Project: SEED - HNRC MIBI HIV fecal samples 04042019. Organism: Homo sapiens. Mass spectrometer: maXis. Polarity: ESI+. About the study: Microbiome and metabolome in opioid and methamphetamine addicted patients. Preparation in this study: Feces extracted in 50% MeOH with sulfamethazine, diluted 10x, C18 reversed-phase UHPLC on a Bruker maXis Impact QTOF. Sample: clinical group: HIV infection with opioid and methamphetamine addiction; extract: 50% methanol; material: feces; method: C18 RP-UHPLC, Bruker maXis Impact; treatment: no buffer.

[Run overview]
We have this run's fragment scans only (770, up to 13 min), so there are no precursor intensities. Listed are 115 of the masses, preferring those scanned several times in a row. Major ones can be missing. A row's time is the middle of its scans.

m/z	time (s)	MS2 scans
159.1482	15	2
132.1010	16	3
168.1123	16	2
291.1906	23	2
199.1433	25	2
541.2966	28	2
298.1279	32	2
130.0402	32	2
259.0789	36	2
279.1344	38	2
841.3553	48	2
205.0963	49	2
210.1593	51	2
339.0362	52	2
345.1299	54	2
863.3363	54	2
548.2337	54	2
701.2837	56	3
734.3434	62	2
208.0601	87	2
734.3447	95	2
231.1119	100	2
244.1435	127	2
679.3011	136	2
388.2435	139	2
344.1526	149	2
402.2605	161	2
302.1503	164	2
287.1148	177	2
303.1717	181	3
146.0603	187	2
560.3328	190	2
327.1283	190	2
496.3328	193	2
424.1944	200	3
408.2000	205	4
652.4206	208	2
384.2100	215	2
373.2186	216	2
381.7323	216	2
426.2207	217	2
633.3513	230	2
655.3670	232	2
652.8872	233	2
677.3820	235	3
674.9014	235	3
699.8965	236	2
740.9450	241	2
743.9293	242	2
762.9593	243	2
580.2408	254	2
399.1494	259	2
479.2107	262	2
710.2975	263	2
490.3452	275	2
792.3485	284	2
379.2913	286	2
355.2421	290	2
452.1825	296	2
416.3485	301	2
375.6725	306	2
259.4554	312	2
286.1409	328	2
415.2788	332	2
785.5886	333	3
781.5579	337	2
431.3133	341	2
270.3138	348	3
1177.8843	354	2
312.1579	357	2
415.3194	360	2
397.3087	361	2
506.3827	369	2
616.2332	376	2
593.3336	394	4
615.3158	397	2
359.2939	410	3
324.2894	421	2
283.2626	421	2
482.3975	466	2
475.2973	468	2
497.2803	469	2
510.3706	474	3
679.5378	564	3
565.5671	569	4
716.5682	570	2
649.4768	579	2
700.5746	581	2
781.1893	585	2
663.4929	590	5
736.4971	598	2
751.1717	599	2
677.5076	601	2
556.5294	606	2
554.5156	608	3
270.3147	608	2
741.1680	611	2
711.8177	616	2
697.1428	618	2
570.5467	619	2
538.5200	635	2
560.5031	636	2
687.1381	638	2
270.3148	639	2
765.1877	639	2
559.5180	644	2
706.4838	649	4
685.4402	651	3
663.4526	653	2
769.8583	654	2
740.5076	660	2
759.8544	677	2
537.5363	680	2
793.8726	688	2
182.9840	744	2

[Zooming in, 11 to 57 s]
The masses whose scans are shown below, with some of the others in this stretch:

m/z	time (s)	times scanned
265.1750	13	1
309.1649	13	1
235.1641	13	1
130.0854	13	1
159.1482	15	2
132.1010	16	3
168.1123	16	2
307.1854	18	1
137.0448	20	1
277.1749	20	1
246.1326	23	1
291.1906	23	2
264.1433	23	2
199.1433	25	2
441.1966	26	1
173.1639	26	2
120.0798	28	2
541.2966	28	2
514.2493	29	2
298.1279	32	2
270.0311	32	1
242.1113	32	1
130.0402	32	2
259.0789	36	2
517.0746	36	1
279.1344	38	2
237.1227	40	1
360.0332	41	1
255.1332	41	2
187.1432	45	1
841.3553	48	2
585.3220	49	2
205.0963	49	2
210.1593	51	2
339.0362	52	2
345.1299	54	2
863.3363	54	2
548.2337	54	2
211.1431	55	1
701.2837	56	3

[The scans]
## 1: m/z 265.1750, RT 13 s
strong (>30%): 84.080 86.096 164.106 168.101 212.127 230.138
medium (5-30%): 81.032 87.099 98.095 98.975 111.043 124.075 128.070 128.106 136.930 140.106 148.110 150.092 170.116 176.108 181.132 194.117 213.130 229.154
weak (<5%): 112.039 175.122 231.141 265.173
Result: C11H25N2O5+; most likely C11H24N2O5 as [M+H]+. No structure assigned. Class: Organooxygen compounds.
Ranked candidates for C11H24N2O5 [M+H]+: NCCCCCNCC(=O)C(O)C(O)C(O)CO (in silico), p=0.08; NCCCCCNC(C=O)C(O)C(O)C(O)CO (in silico), p=0.05; something else, p=0.87
Fragment ions: 81.032 C5H5O+; 84.080 C5H10N+ loss of C6H15NO5; 86.096 C5H12N+ loss of C6H13NO5; 98.095 C6H12N+ loss of C5H13NO5; 111.043 C6H7O2+; 112.039 C5H6NO2+; 124.075 C7H10NO+; 128.070 C6H10NO2+; 128.106 C7H14NO+ loss of C4H11NO4; 140.106 C8H14NO+; 148.110 C10H14N+; 150.092 C9H12NO+; 164.106 C10H14NO+; 168.101 C9H14NO2+; 170.116 C9H16NO2+; 175.122 C11H15N2+; 181.132 C10H17N2O+; 194.117 C11H16NO2+; 212.127 C11H18NO3+ loss of 2 H2O + NH3; 229.154 C11H21N2O3+ loss of 2 H2O; 230.138 C11H20NO4+ loss of H2O + NH3; 265.173 C11H25N2O5+ (precursor)

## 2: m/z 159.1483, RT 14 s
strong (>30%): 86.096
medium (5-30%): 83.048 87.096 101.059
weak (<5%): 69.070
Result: C8H19N2O+; most likely C8H18N2O as [M+H]+. No structure assigned.
Fragment ions: 69.070 C5H9+ loss of C3H10N2O; 83.048 C5H7O+; 86.096 C5H12N+ loss of C3H7NO

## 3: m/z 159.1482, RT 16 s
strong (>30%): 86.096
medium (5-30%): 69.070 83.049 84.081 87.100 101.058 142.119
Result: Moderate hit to C3:0 Cadaverine, CCC(=O)NCCCCCN; C8H18N2O as [M+H]+. The formula is firmer than the structure.
Fragment ions: 69.070 C5H9+ loss of C3H10N2O; 86.096 C5H12N+ loss of C3H7NO

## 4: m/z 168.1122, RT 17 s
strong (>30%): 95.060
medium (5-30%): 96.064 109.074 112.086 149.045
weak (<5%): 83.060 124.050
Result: C8H14N3O+; most likely C8H13N3O as [M+H]+. No structure assigned.
Fragment ions: 83.060 C4H7N2+ loss of C4H7NO; 95.060 C5H7N2+ loss of C3H7NO; 109.074 C6H9N2+ loss of C2H5NO; 112.086 C5H10N3+ loss of C3H4O; 124.050 C5H6N3O+ loss of C3H8

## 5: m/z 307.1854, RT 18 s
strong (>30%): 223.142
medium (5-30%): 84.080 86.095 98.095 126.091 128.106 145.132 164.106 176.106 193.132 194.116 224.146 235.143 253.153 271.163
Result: C13H27N2O6+; most likely C13H26N2O6 as [M+H]+. No structure assigned. Class: Organooxygen compounds.
Ranked candidates for C13H26N2O6 [M+H]+: CC(=O)NCCCCCNCC(=O)C(O)C(O)C(O)CO (in silico), p=0.18; CC(=O)NCCCCCNCC1(O)OC(CO)C(O)C1O (in silico), p=0.03; something else, p=0.79
Fragment ions: 84.080 C5H10N+; 86.095 C5H12N+; 98.095 C6H12N+; 126.091 C7H12NO+ loss of C6H15NO5; 128.106 C7H14NO+ loss of C6H13NO5; 145.132 C7H17N2O+ loss of C6H10O5; 164.106 C10H14NO+; 176.106 C11H14NO+; 193.132 C11H17N2O+; 194.116 C11H16NO2+; 223.142 C12H19N2O2+; 235.143 C13H19N2O2+; 253.153 C13H21N2O3+ loss of 3 H2O; 271.163 C13H23N2O4+ loss of 2 H2O

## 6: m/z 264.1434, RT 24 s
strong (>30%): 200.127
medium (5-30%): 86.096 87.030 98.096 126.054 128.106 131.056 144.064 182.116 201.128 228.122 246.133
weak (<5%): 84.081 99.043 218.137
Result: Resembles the [M+H]+ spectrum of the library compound (CC(C)(C)C(N)C(=O)OCC(=O)C(O)C(O)C(O)CO, m/z 294.1547); the precursor differs by -CH2O. Likely C11H21NO6, observed as [M+H]+. The formula is firmer than the structure.
Fragment ions: 84.081 C5H10N+ loss of C6H12O6; 86.096 C5H12N+ loss of C6H10O6; 98.096 C6H12N+ loss of C5H10O6; 126.054 C6H8NO2+; 128.106 C7H14NO+ loss of C4H8O5; 182.116 C10H16NO2+; 200.127 C10H18NO3+ loss of CH2O2 + H2O; 218.137 C10H20NO4+ loss of CH2O2; 228.122 C11H18NO4+ loss of 2 H2O; 246.133 C11H20NO5+ loss of H2O

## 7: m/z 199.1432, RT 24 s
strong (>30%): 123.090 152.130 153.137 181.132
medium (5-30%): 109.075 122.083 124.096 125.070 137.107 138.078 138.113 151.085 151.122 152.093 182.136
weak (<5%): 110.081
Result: Ion formula C10H19N2O2+; adduct and structure open. Class: Azoles.
Fragment ions: 109.075 C6H9N2+ loss of C4H10O2; 123.090 C7H11N2+ loss of C3H8O2; 125.070 C6H9N2O+ loss of C4H10O; 137.107 C8H13N2+ loss of C2H6O2; 151.085 C8H11N2O+; 151.122 C9H15N2+ loss of CH4O2; 153.137 C9H17N2+ loss of CH2O2; 181.132 C10H17N2O+ loss of H2O

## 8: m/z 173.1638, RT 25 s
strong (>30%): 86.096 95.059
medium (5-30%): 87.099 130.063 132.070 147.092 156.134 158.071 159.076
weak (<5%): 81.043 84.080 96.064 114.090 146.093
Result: C9H21N2O+; most likely C9H20N2O as [M+H]+. No structure assigned.
Fragment ions: 84.080 C5H10N+ loss of C4H11NO; 86.096 C5H12N+ loss of C4H9NO; 114.090 C6H12NO+ loss of C3H9N

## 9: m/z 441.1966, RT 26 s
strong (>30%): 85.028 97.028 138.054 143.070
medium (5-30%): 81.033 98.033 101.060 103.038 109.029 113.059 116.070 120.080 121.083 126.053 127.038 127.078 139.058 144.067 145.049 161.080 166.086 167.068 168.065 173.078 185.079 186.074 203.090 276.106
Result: Low-mass fragments fit 116.070 C5H10NO2+, 103.038 C4H7O3+, 101.060 C5H9O2+. No confident formula. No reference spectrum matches.

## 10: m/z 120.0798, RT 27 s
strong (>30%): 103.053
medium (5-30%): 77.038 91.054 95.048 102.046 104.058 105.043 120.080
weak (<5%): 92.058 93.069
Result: Ion formula C8H10N+; adduct and structure open.
Fragment ions: 77.038 C6H5+ loss of C2H5N; 91.054 C7H7+ loss of CH3N; 93.069 C7H9+ loss of HCN; 103.053 C8H7+ loss of NH3; 120.080 C8H10N+ (precursor)

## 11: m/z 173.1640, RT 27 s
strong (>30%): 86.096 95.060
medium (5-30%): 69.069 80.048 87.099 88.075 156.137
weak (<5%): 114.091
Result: C9H21N2O+; most likely C9H20N2O as [M+H]+. No structure assigned.
Fragment ions: 69.069 C5H9+ loss of C4H12N2O; 80.048 C5H6N+; 86.096 C5H12N+ loss of C4H9NO; 88.075 C4H10NO+ loss of C5H11N; 114.091 C6H12NO+ loss of C3H9N; 156.137 C9H18NO+ loss of NH3

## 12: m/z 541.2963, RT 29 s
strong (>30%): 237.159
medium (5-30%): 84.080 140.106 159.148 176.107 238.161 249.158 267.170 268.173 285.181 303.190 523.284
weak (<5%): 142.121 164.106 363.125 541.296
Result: Low-mass fragments fit 84.080 C5H10N+. Tentative formulas, best first: C23H45N2O12+, score 0.17. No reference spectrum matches.

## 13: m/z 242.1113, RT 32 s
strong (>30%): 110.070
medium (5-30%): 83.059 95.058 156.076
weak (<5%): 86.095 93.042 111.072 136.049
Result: C10H16N3O4+; most likely C10H15N3O4 as [M+H]+. No structure assigned. Class: Carboxylic acids and derivatives.
Ranked candidates for C10H15N3O4 [M+H]+: CC(C)OC(=O)NC(Cc1cnc[nH]1)C(=O)O, p=0.11; something else, p=0.89
Fragment ions: 83.059 C4H7N2+ loss of C6H9NO4; 86.095 C5H12N+ loss of C5H4N2O4; 93.042 C5H5N2+ loss of C5H11NO4; 95.058 C5H7N2+ loss of C5H9NO4; 110.070 C5H8N3+ loss of C5H8O4; 136.049 C6H6N3O+ loss of C4H10O3; 156.076 C6H10N3O2+ loss of C4H6O2

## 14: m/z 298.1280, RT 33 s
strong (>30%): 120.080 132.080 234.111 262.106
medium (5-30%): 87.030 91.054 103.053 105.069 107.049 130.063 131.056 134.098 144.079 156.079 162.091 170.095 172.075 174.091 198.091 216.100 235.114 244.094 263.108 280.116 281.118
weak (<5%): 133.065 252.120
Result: C14H20NO6+; most likely C14H19NO6 as [M+H]+. No structure assigned. Class: Carboxylic acids and derivatives.
Ranked candidates for C14H19NO6 [M+H]+: O=C(O)C(Cc1ccccc1)NCC1(O)OCC(O)C1O, p=0.28; O=CC(NC(Cc1ccccc1)C(=O)O)C(O)C(O)CO (in silico), p=0.05; O=C(O)C(Cc1ccccc1)N=CC(O)C(O)C(O)CO (in silico), p=0.03; something else, p=0.64
Fragment ions: 91.054 C7H7+; 103.053 C8H7+ loss of C6H13NO6; 105.069 C8H9+ loss of C6H11NO6; 107.049 C7H7O+ loss of C7H13NO5; 120.080 C8H10N+ loss of C6H10O6; 130.063 C9H8N+ loss of C5H12O6; 132.080 C9H10N+ loss of C5H10O6; 133.065 C9H9O+ loss of C5H11NO5; 144.079 C10H10N+ loss of C4H10O6; 156.079 C11H10N+; 162.091 C10H12NO+ loss of C4H8O5; 170.095 C12H12N+; 172.075 C11H10NO+; 174.091 C11H12NO+ loss of C3H8O5; 198.091 C13H12NO+; 216.100 C13H14NO2+; 234.111 C13H16NO3+ loss of CH2O2 + H2O; 244.094 C14H14NO3+ loss of 3 H2O; 252.120 C13H18NO4+ loss of CH2O2; 262.106 C14H16NO4+ loss of 2 H2O; 280.116 C14H18NO5+ loss of H2O

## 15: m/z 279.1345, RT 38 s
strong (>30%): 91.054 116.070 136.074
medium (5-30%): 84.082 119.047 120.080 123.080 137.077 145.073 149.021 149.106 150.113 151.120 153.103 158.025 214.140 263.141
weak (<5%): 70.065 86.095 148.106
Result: Tentative: tyrosyl-proline (C14H18N2O4, [M+H]+), NC(Cc1ccc(O)cc1)C(=O)N1CCCC1C(=O)O, or a close isomer. (Organic acids and derivatives > Carboxylic acids and derivatives).
Fragment ions: 70.065 C4H8N+; 84.082 C5H10N+ loss of C9H9NO4; 86.095 C5H12N+ loss of C9H7NO4; 91.054 C7H7+ loss of C7H12N2O4; 116.070 C5H10NO2+ loss of C9H9NO2; 119.047 C8H7O+ loss of C6H12N2O3; 120.080 C8H10N+ loss of C6H9NO4; 136.074 C8H10NO+ loss of C6H9NO3; 149.021 C8H5O3+ loss of C6H14N2O

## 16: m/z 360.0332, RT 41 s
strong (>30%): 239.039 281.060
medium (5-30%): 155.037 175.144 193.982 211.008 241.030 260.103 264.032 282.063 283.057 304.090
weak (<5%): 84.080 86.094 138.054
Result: [M+Na]+, C8H15N7O2S3, C(CSCc1csc(N=C(N)N)n1)C(N)=NS(N)(=O)=O, famotidine [level 2]. (Azoles).
Fragment ions: 155.037 C5H7N4S+ from *Cc1csc(N=C(N)N)n1; 281.060 C8H14N6NaS2+ loss of HNO2S

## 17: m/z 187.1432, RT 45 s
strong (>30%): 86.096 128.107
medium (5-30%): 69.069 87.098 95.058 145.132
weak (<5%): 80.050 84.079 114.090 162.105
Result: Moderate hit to N-(5-acetamidopentyl)acetamide, CC(=O)NCCCCCNC(C)=O; C9H18N2O2 as [M+H]+. The formula is firmer than the structure. Class: Organic acids and derivatives / Carboxylic acids and derivatives.
Fragment ions: 86.096 C5H12N+ loss of C4H7NO2; 128.107 C7H14NO+ loss of C2H5NO; 145.132 C7H17N2O+ loss of C2H2O

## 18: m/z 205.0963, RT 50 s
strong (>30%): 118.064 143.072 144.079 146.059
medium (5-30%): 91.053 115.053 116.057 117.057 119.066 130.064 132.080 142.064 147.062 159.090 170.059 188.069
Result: Neutral formula C11H12N2O2 ([M+H]+); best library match Tryptophan, SMILES NC(Cc1c[nH]c2ccccc12)C(=O)O. Compound class: Indoles and derivatives.
Fragment ions: 91.053 C7H7+ loss of C4H6N2O2; 115.053 C9H7+ loss of C2H6N2O2; 118.064 C8H8N+ from *c1c[nH]c2ccccc12; 130.064 C9H8N+ indolylmethyl (quinolinium); 132.080 C9H10N+ from *Cc1c[nH]c2ccccc12; 142.064 C10H8N+ loss of CH5NO2; 144.079 C10H10N+ loss of CH3NO2; 146.059 C9H8NO+ loss of C2H5NO; 159.090 C10H11N2+ tryptophan immonium; 170.059 C11H8NO+ loss of H2O + NH3; 188.069 C11H10NO2+ loss of NH3

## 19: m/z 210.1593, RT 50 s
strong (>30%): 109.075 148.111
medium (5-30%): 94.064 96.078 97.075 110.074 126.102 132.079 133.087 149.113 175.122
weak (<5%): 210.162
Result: Mass differences fit H2O + NH3 to 175.122. Tentative formulas, best first: C11H20N3O+, score 0.69. If right, neutral C11H19N3O, [M+H]+. Under C11H20N3O+: assigned ions: 175.122 C11H15N2+, 148.111 C10H14N+, 132.079 C9H10N+, 126.102 C6H12N3+, 109.075 C6H9N2+, 97.075 C5H9N2+, 94.064 C6H8N+. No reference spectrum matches.

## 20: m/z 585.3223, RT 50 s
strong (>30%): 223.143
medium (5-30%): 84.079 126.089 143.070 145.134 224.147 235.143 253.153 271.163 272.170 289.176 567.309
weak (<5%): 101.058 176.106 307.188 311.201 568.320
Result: Ion formula probably C25H49N2O13+.
Fragment ions: 84.079 C5H10N+; 101.058 C5H9O2+; 126.089 C7H12NO+; 143.070 C7H11O3+; 145.134 C7H17N2O+; 176.106 C11H14NO+; 223.143 C12H19N2O2+; 235.143 C13H19N2O2+; 253.153 C13H21N2O3+; 271.163 C13H23N2O4+; 307.188 C18H27O4+; 567.309 C25H47N2O12+ loss of H2O

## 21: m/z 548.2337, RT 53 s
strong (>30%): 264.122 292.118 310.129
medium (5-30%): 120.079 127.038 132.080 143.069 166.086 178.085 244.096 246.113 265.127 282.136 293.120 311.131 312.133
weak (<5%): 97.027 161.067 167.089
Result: Ion formula probably C24H38NO13+.
Fragment ions: 97.027 C5H5O2+; 120.079 C8H10N+; 127.038 C6H7O3+; 132.080 C9H10N+; 143.069 C7H11O3+; 166.086 C9H12NO2+; 178.085 C10H12NO2+; 244.096 C14H14NO3+; 246.113 C14H16NO3+; 264.122 C14H18NO4+; 292.118 C15H18NO5+; 310.129 C15H20NO6+

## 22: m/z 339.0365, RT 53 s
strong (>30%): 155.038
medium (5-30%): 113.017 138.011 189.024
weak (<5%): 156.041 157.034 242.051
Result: Tentatively NC(N)=Nc1nc(CSCCC(=O)NS(N)(=O)=O)cs1 (C8H14N6O3S3, [M+H]+). Class: Azoles.
Ranked candidates for C8H14N6O3S3 [M+H]+: NC(N)=Nc1nc(CSCCC(=O)NS(N)(=O)=O)cs1, p=0.66; NC(N)=Nc1nc(CSCCC(N)=NS(=O)(=O)O)cs1, p=0.14; something else, p=0.20
Fragment ions: 113.017 C4H5N2S+; 138.011 C5H4N3S+; 155.038 C5H7N4S+ loss of C3H8N2O3S2; 157.034 C4H5N4O3+ loss of C4H10N2S3; 189.024 C5H9N4S2+ loss of C3H6N2O3S; 242.051 C8H12N5S2+ loss of H3NO3S

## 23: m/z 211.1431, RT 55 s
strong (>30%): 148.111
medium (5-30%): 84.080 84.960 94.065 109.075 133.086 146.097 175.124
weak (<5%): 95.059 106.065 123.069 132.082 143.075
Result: C11H19N2O2+; most likely C11H18N2O2 as [M+H]+. No structure assigned.
Fragment ions: 84.080 C5H10N+ loss of C6H9NO2; 94.065 C6H8N+ loss of C5H11NO2; 95.059 C5H7N2+ loss of C6H12O2; 106.065 C7H8N+ loss of C4H11NO2; 109.075 C6H9N2+ loss of C5H10O2; 148.111 C10H14N+ loss of CH5NO2

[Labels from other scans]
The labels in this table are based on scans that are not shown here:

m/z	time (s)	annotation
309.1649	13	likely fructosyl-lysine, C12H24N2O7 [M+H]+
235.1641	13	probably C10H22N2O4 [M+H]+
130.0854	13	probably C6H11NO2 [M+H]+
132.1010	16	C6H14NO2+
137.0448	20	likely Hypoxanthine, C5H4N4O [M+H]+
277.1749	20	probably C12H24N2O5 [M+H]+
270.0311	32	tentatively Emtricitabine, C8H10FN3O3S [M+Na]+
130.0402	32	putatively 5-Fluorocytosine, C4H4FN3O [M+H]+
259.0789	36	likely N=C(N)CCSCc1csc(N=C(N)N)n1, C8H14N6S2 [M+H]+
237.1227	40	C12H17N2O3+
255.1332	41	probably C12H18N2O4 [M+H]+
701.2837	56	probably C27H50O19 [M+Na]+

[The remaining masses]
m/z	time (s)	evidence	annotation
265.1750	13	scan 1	probably C11H24N2O5 [M+H]+
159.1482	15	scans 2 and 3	tentatively C3:0 Cadaverine or an isomer, C8H18N2O [M+H]+
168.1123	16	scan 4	probably C8H13N3O [M+H]+
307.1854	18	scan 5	probably C13H26N2O6 [M+H]+
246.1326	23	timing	probably [M+H-H2O]+ of the molecule that gives 264.1433 (C11H21NO6)
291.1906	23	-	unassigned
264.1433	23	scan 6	probably C11H21NO6 [M+H]+
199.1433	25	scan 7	C10H19N2O2+
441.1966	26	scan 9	unassigned
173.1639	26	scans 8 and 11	probably C9H20N2O [M+H]+
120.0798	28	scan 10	C8H10N+
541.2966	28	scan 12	unassigned
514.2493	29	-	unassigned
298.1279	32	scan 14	probably C14H19NO6 [M+H]+
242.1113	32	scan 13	probably C10H15N3O4 [M+H]+
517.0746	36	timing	probably [2M+Na]+ of the molecule that gives 270.0311 (tentatively Emtricitabine)
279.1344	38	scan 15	tentatively tyrosyl-proline or an isomer, C14H18N2O4 [M+H]+
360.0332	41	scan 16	putatively famotidine, C8H15N7O2S3 [M+Na]+
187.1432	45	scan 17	tentatively N-(5-acetamidopentyl)acetamide or an isomer, C9H18N2O2 [M+H]+
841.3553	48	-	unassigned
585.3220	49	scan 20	tentatively C25H49N2O13+
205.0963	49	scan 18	putatively Tryptophan, C11H12N2O2 [M+H]+
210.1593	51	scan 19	unassigned
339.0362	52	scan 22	tentatively NC(N)=Nc1nc(CSCCC(=O)NS(N)(=O)=O)cs1, C8H14N6O3S3 [M+H]+
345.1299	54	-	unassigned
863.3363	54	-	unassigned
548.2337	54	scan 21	tentatively C24H38NO13+
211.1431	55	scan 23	probably C11H18N2O2 [M+H]+

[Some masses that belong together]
- At 23 s, 2 masses probably come from one molecule, C11H21NO6: 264.1433 [M+H]+ and 246.1326 [M+H-H2O]+.
- At 32 s, 2 masses probably come from one molecule, tentatively Emtricitabine (C8H10FN3O3S): 270.0311 [M+Na]+ and 517.0746 [2M+Na]+.